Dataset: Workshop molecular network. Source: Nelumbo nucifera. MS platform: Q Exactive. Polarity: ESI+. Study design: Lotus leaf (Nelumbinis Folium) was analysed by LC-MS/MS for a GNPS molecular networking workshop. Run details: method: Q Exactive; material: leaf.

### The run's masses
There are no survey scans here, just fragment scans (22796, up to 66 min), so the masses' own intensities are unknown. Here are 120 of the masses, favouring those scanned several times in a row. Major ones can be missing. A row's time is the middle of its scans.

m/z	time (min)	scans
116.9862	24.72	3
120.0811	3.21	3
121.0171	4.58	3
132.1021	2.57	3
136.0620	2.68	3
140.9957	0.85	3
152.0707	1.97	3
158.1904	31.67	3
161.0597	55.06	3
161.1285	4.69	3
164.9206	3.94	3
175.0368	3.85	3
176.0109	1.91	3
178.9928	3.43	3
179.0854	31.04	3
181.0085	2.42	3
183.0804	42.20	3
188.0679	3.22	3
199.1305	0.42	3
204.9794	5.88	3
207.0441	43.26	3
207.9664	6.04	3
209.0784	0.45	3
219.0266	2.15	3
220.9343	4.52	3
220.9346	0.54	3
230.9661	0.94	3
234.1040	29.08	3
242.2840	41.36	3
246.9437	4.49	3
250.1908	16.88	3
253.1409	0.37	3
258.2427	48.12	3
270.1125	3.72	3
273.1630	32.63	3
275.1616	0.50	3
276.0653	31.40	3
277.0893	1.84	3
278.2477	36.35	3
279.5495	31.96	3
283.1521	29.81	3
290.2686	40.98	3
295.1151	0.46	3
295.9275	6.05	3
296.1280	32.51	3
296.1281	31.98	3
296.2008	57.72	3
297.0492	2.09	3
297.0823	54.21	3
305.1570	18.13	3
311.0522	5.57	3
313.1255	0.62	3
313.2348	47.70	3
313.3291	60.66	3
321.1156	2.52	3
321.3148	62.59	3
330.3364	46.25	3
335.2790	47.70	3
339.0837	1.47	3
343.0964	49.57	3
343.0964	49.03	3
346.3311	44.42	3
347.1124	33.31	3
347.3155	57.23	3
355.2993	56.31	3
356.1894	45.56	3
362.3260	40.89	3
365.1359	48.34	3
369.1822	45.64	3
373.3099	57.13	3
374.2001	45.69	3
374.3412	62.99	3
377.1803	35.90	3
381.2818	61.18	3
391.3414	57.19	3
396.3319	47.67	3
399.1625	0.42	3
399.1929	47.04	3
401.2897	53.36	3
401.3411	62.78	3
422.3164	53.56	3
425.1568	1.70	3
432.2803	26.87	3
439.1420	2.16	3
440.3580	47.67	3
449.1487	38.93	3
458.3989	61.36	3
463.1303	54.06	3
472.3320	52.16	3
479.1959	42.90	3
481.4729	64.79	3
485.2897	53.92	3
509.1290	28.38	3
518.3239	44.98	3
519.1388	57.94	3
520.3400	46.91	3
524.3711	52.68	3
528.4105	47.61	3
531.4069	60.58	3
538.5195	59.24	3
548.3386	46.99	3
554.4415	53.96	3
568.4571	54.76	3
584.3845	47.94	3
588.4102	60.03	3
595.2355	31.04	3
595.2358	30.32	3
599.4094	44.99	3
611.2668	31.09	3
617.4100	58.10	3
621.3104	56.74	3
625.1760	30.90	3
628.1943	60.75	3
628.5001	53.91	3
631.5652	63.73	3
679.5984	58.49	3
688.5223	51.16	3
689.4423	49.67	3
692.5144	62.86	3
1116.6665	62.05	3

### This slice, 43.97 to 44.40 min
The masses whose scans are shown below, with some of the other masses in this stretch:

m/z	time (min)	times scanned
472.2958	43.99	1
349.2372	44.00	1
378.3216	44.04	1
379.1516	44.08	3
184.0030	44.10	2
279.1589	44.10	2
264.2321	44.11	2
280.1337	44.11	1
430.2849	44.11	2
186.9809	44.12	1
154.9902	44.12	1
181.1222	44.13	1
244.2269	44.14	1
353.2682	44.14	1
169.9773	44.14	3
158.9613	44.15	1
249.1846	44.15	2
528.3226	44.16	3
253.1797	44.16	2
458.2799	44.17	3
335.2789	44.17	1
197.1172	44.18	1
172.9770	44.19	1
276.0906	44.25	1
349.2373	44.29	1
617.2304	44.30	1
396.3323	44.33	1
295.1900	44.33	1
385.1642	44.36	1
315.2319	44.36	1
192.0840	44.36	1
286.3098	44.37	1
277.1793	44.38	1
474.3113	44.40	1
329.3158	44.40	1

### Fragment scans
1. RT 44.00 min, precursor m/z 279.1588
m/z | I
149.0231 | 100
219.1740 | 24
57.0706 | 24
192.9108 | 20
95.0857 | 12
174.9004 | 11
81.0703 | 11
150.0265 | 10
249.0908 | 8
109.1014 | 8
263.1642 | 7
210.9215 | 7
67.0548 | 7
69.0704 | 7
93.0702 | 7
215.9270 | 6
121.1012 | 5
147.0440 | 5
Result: Likely formula C16H22O4 ([M+H]+, ion C16H23O4+). Estimated probability 0.98. Class: Benzene and substituted derivatives.
Fragment ions: 57.0706 = C4H9+; 67.0548 = C5H7+; 69.0704 = C5H9+; 81.0703 = C6H9+ (C10H14O4 lost); 93.0702 = C7H9+ (C9H14O4 lost); 95.0857 = C7H11+ (C9H12O4 lost); 109.1014 = C8H13+ (C8H10O4 lost); 121.1012 = C9H13+ (C7H10O4 lost); 147.0440 = C9H7O2+ (C7H16O2 lost); 149.0231 = C8H5O3+ (C8H18O lost)
Ranked candidates for C16H22O4 [M+H]+: 0.18 Dibutyl phthalate, CCCCOC(=O)c1ccccc1C(=O)OCCCC; 0.06 Diisobutyl phthalate, CC(C)COC(=O)c1ccccc1C(=O)OCC(C)C; 0.03 MEHP, CCCCC(CC)COC(=O)c1ccccc1C(=O)O; 0.73 none of these

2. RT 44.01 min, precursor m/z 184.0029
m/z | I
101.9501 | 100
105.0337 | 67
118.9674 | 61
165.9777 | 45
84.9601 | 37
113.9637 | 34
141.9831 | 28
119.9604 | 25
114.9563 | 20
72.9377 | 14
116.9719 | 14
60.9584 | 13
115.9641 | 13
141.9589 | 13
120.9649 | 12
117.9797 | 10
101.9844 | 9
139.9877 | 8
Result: Likely inorganic or metal-containing ion. Estimated probability 0.80.

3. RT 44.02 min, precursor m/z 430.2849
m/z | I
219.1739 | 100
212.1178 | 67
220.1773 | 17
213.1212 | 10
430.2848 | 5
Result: Tentative composition C28H36N3O+. Estimated probability 0.63.
Fragment ions: 212.1178 = C13H14N3+; 219.1739 = C15H23O+; 430.2848 = C28H36N3O+ precursor
Ranked candidates for C28H35N3O [M+H]+: 0.13 CC(C)(C)c1cc(CNC(=Nc2ccccc2)Nc2ccccc2)cc(C(C)(C)C)c1O (in silico); 0.87 none of these

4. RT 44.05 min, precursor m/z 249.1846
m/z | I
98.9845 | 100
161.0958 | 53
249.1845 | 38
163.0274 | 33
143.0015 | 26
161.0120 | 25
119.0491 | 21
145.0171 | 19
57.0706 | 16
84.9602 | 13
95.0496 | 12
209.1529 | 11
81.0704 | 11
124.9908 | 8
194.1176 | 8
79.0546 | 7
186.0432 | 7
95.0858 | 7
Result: Likely formula C16H24O2 ([M+H]+, ion C16H25O2+). Some main peaks are unassigned, so the spectrum may be mixed.

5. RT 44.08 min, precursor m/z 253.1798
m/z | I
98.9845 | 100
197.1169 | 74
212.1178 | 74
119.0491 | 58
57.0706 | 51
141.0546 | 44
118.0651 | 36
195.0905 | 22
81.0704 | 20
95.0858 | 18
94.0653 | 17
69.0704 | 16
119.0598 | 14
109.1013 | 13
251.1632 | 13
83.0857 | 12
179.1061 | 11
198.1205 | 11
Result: Likely formula C15H24O3 ([M+H]+, ion C15H25O3+). Estimated probability 0.74.
Fragment ions: 57.0706 = C4H9+ (C11H16O3 lost); 69.0704 = C5H9+ (C10H16O3 lost); 81.0704 = C6H9+ (C9H16O3 lost); 83.0857 = C6H11+ (C9H14O3 lost); 95.0858 = C7H11+ (C8H14O3 lost); 109.1013 = C8H13+ (C7H12O3 lost); 119.0491 = C8H7O+; 141.0546 = C7H9O3+ (C8H16 lost); 179.1061 = C11H15O2+ (C4H10O lost); 197.1169 = C11H17O3+ (C4H8 lost)

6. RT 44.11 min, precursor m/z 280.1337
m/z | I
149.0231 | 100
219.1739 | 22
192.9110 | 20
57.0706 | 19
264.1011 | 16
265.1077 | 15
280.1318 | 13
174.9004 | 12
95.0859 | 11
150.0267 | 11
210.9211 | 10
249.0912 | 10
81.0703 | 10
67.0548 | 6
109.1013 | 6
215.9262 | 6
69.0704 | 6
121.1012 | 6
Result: Mass differences fit CH5N to 249.0912. Small ions: 121.1012 C9H13+, 109.1013 C8H13+, 95.0859 C7H11+, 81.0703 C6H9+, 69.0704 C5H9+. No confident formula. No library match.

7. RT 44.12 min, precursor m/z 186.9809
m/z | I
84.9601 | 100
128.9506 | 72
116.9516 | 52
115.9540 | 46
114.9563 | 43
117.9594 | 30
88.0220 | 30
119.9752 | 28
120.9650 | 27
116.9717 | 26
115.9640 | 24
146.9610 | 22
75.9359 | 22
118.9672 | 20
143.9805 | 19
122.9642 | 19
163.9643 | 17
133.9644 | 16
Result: Likely inorganic or metal-containing ion. Estimated probability 0.80.

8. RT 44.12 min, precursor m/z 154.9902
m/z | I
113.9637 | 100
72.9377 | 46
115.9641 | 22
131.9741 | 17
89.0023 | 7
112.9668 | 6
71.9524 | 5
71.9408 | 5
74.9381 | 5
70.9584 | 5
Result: Likely inorganic or metal-containing ion. Estimated probability 0.80.

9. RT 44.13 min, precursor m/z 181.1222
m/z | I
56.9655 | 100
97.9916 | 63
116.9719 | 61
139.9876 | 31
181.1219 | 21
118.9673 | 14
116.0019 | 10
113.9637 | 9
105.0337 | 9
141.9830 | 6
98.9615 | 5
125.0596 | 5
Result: Tentative composition C11H17O2+. This spectrum alone may not be enough to confirm it. Some main peaks are unassigned, so the spectrum may be mixed.

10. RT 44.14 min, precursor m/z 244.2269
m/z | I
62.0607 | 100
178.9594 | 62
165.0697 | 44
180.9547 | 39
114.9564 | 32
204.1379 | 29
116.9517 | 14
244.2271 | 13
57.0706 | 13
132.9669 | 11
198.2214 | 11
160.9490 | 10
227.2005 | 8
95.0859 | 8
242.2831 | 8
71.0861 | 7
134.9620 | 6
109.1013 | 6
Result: Level 3: NAE 12:0 | C14H29NO2 | [M+H]+.
Fragment ions: 57.0706 = C4H9+ (C10H21NO2 lost); 62.0607 = C2H8NO+ (C12H22O lost); 71.0861 = C5H11+ (C9H19NO2 lost); 95.0859 = C7H11+; 109.1013 = C8H13+; 198.2214 = C13H28N+ (CH2O2 lost); 227.2005 = C14H27O2+ (NH3 lost); 244.2271 = C14H30NO2+ precursor

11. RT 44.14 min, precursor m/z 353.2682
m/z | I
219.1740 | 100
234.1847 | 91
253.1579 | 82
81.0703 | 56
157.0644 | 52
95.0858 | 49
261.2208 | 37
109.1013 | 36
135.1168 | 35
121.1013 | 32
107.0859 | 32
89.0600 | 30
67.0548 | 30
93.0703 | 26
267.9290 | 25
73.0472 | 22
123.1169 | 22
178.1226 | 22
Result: Tentatively the lipid MG 18:3 (C21H36O4, [M+H]+). Estimated probability 0.58.
Fragment ions: 67.0548 = C5H7+; 81.0703 = C6H9+; 93.0703 = C7H9+; 95.0858 = C7H11+; 107.0859 = C8H11+; 109.1013 = C8H13+; 121.1013 = C9H13+; 123.1169 = C9H15+; 135.1168 = C10H15+; 157.0644 = C11H9O+; 219.1740 = C15H23O+ (C6H14O3 lost); 261.2208 = C18H29O+ (C3H8O3 lost)

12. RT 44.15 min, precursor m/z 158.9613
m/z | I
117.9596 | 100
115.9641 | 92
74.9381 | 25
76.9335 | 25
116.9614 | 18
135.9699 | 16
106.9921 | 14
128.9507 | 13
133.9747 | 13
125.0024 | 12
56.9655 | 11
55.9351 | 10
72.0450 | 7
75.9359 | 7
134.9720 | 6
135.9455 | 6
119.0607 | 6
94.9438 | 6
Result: Likely salt cluster ion. Estimated probability 0.80.

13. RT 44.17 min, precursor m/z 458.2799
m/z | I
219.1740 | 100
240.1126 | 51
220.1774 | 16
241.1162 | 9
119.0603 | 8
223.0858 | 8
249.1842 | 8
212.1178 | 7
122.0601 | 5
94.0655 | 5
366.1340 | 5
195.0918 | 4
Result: Small ions: 122.0601 C7H8NO+, 119.0603 C7H7N2+, 94.0655 C6H8N+. No confident formula. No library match.

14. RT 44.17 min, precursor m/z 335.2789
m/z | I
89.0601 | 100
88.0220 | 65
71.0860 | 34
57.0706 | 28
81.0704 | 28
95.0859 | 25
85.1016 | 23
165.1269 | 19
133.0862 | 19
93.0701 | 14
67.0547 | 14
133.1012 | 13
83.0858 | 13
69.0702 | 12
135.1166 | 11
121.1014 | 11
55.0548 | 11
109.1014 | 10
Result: Tentative composition C18H39O5+. Estimated probability 0.60.
Fragment ions: 55.0548 = C4H7+; 57.0706 = C4H9+; 67.0547 = C5H7+; 69.0702 = C5H9+; 71.0860 = C5H11+; 81.0704 = C6H9+; 83.0858 = C6H11+; 85.1016 = C6H13+; 93.0701 = C7H9+; 95.0859 = C7H11+; 109.1014 = C8H13+; 121.1014 = C9H13+; 133.1012 = C10H13+; 135.1166 = C10H15+; 165.1269 = C11H17O+
Ranked candidates for C18H38O5 [M+H]+: 0.07 2-[2-[2-(2-decoxyethoxy)ethoxy]ethoxy]ethanol, CCCCCCCCCCOCCOCCOCCOCCO; 0.04 2-[2-[2-[2-(8-methylnonoxy)ethoxy]ethoxy]ethoxy]ethanol, CC(C)CCCCCCCOCCOCCOCCOCCO; 0.04 2-[2-[2-(2-decan-4-yloxyethoxy)ethoxy]ethoxy]ethanol, CCCCCCC(CCC)OCCOCCOCCOCCO; 0.03 2-[2-[2-[2-(3-methylnonoxy)ethoxy]ethoxy]ethoxy]ethanol, CCCCCCC(C)CCOCCOCCOCCOCCO; 0.82 none of these

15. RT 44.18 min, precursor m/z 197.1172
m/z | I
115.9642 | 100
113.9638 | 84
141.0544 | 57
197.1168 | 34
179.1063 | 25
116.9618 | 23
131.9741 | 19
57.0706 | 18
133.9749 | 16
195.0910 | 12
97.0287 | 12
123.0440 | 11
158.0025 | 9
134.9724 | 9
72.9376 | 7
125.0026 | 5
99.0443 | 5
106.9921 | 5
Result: Tentative composition C11H17O3+. This spectrum alone may not be enough to confirm it. Some main peaks are unassigned, so the spectrum may be mixed.

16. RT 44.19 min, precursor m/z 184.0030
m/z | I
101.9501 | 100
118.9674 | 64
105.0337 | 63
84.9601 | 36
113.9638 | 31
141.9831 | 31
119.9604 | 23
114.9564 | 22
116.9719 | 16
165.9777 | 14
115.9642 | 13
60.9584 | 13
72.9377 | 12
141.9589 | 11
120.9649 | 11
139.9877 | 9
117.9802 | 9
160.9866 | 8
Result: Likely inorganic or metal-containing ion. Estimated probability 0.80.

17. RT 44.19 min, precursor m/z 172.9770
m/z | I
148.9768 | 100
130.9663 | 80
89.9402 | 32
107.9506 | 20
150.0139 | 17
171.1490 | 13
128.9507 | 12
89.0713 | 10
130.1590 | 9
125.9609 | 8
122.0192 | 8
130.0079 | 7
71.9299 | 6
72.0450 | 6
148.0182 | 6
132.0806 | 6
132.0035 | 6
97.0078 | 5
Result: Likely inorganic or metal-containing ion. Estimated probability 0.80.

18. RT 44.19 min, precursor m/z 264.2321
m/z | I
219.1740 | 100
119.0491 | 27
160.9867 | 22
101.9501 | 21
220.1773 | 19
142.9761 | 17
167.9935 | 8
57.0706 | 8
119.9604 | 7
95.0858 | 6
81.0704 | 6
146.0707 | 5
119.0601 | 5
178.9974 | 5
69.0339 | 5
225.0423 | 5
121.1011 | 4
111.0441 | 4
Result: Composition C17H30NO+; not identified further. Estimated probability 0.92. Class: Benzene and substituted derivatives.
Fragment ions: 57.0706 = C4H9+; 69.0339 = C4H5O+ (C13H25N lost); 81.0704 = C6H9+ (C11H21NO lost); 95.0858 = C7H11+ (C10H19NO lost); 119.0491 = C8H7O+; 121.1011 = C9H13+ (C8H17NO lost); 219.1740 = C15H23O+ (C2H7N lost)

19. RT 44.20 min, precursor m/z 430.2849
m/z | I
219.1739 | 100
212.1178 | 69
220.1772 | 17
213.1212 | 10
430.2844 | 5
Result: Tentative composition C28H36N3O+. Estimated probability 0.63.
Fragment ions: 212.1178 = C13H14N3+; 219.1739 = C15H23O+; 430.2844 = C28H36N3O+ precursor
Ranked candidates for C28H35N3O [M+H]+: 0.13 CC(C)(C)c1cc(CNC(=Nc2ccccc2)Nc2ccccc2)cc(C(C)(C)C)c1O (in silico); 0.87 none of these

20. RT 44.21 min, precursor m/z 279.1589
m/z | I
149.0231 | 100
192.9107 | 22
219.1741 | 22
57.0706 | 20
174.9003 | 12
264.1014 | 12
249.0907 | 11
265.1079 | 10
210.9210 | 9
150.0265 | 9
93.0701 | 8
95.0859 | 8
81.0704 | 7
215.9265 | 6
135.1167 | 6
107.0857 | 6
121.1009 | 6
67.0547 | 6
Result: Likely formula C16H22O4 ([M+H]+, ion C16H23O4+). Estimated probability 0.97. Class: Benzene and substituted derivatives.
Fragment ions: 57.0706 = C4H9+; 67.0547 = C5H7+; 81.0704 = C6H9+ (C10H14O4 lost); 93.0701 = C7H9+ (C9H14O4 lost); 95.0859 = C7H11+ (C9H12O4 lost); 107.0857 = C8H11+ (C8H12O4 lost); 121.1009 = C9H13+ (C7H10O4 lost); 135.1167 = C10H15+ (C6H8O4 lost); 149.0231 = C8H5O3+ (C8H18O lost)
Ranked candidates for C16H22O4 [M+H]+: 0.18 Dibutyl phthalate, CCCCOC(=O)c1ccccc1C(=O)OCCCC; 0.06 Diisobutyl phthalate, CC(C)COC(=O)c1ccccc1C(=O)OCC(C)C; 0.03 MEHP, CCCCC(CC)COC(=O)c1ccccc1C(=O)O; 0.73 none of these

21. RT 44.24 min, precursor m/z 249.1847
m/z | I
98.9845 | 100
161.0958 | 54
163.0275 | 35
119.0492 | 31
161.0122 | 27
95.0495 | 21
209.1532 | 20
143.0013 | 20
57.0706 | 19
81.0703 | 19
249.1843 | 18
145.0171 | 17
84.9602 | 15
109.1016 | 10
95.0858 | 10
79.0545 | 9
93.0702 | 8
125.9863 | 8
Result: Likely formula C16H24O2 ([M+H]+, ion C16H25O2+). Some main peaks are unassigned, so the spectrum may be mixed.

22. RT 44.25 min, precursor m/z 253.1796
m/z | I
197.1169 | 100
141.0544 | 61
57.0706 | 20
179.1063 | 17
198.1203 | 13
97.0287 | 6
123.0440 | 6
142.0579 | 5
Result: Likely formula C15H24O3 ([M+H]+, ion C15H25O3+). Estimated probability 0.94.
Fragment ions: 57.0706 = C4H9+ (C11H16O3 lost); 97.0287 = C5H5O2+ (C10H20O lost); 123.0440 = C7H7O2+ (C8H18O lost); 141.0544 = C7H9O3+ (C8H16 lost); 179.1063 = C11H15O2+ (C4H10O lost); 197.1169 = C11H17O3+ (C4H8 lost)
Ranked candidates for C15H24O3 [M+H]+: 0.07 5,7-ditert-butyl-8-oxabicyclo[3.2.1]octane-3,6-dione, CC(C)(C)C1C(=O)C2(C(C)(C)C)CC(=O)CC1O2; 0.04 CC(C)(C)CC(=O)C=CC=CC(=O)OC(C)(C)C (in silico); 0.89 none of these

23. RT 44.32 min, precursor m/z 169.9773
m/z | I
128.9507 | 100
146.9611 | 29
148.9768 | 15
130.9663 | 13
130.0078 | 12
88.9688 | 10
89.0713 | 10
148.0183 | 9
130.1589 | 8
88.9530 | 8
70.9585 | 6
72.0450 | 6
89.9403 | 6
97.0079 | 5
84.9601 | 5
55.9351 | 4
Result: Likely inorganic or metal-containing ion. Estimated probability 0.80.

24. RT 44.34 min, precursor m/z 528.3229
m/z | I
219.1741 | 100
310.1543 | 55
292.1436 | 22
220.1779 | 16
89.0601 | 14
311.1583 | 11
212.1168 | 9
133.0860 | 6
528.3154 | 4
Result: Small ions: 133.0860 C6H13O3+, 89.0601 C4H9O2+. No confident formula. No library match.

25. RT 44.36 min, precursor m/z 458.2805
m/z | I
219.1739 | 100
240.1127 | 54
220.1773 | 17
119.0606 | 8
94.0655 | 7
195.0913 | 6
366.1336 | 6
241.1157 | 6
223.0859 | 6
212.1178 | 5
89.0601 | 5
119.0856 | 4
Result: Small ions: 119.0606 C7H7N2+, 94.0655 C6H8N+, 89.0601 C4H9O2+. No confident formula. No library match.

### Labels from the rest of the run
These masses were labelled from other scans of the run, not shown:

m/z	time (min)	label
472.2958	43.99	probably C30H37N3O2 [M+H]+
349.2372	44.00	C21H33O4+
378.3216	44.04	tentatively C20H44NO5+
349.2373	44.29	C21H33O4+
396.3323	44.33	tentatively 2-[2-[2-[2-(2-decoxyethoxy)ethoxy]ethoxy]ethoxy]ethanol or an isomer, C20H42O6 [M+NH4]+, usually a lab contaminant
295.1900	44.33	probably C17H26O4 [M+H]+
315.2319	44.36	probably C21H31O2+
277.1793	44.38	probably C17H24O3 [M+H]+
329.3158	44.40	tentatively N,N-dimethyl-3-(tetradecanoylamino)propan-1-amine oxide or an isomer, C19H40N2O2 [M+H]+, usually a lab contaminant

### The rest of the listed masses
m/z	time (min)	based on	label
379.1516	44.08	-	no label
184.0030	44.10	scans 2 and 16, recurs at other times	probably an inorganic or metal-containing ion (perhaps background, or a peak's tail)
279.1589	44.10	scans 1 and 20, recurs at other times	probably C16H22O4 [M+H]+ (perhaps background, or a peak's tail)
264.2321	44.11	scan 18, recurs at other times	C17H30NO+ (perhaps background, or a peak's tail)
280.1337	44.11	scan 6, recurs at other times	no label (perhaps background, or a peak's tail)
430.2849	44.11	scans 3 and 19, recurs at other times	tentatively C28H36N3O+ (perhaps background, or a peak's tail)
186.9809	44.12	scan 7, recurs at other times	probably an inorganic or metal-containing ion (perhaps background, or a peak's tail)
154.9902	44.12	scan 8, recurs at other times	probably an inorganic or metal-containing ion (perhaps background, or a peak's tail)
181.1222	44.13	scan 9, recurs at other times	tentatively C11H17O2+ (the spectrum may be mixed) (perhaps background, or a peak's tail)
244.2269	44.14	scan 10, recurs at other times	NAE 12:0, C14H29NO2 [M+H]+ (perhaps background, or a peak's tail)
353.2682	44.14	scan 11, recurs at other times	tentatively MG 18:3, C21H36O4 [M+H]+ (perhaps background, or a peak's tail)
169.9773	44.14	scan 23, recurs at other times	probably an inorganic or metal-containing ion (perhaps background, or a peak's tail)
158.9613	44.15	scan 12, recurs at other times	probably a salt cluster ion (perhaps background, or a peak's tail)
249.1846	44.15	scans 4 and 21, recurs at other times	probably C16H24O2 [M+H]+ (the spectrum may be mixed) (perhaps background, or a peak's tail)
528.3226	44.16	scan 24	no label
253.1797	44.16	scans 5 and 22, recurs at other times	probably C15H24O3 [M+H]+ (perhaps background, or a peak's tail)
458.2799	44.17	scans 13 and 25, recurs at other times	no label (perhaps background, or a peak's tail)
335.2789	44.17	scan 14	tentatively C18H39O5+
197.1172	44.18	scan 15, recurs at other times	tentatively C11H17O3+ (the spectrum may be mixed) (perhaps background, or a peak's tail)
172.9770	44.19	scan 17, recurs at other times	probably an inorganic or metal-containing ion (perhaps background, or a peak's tail)
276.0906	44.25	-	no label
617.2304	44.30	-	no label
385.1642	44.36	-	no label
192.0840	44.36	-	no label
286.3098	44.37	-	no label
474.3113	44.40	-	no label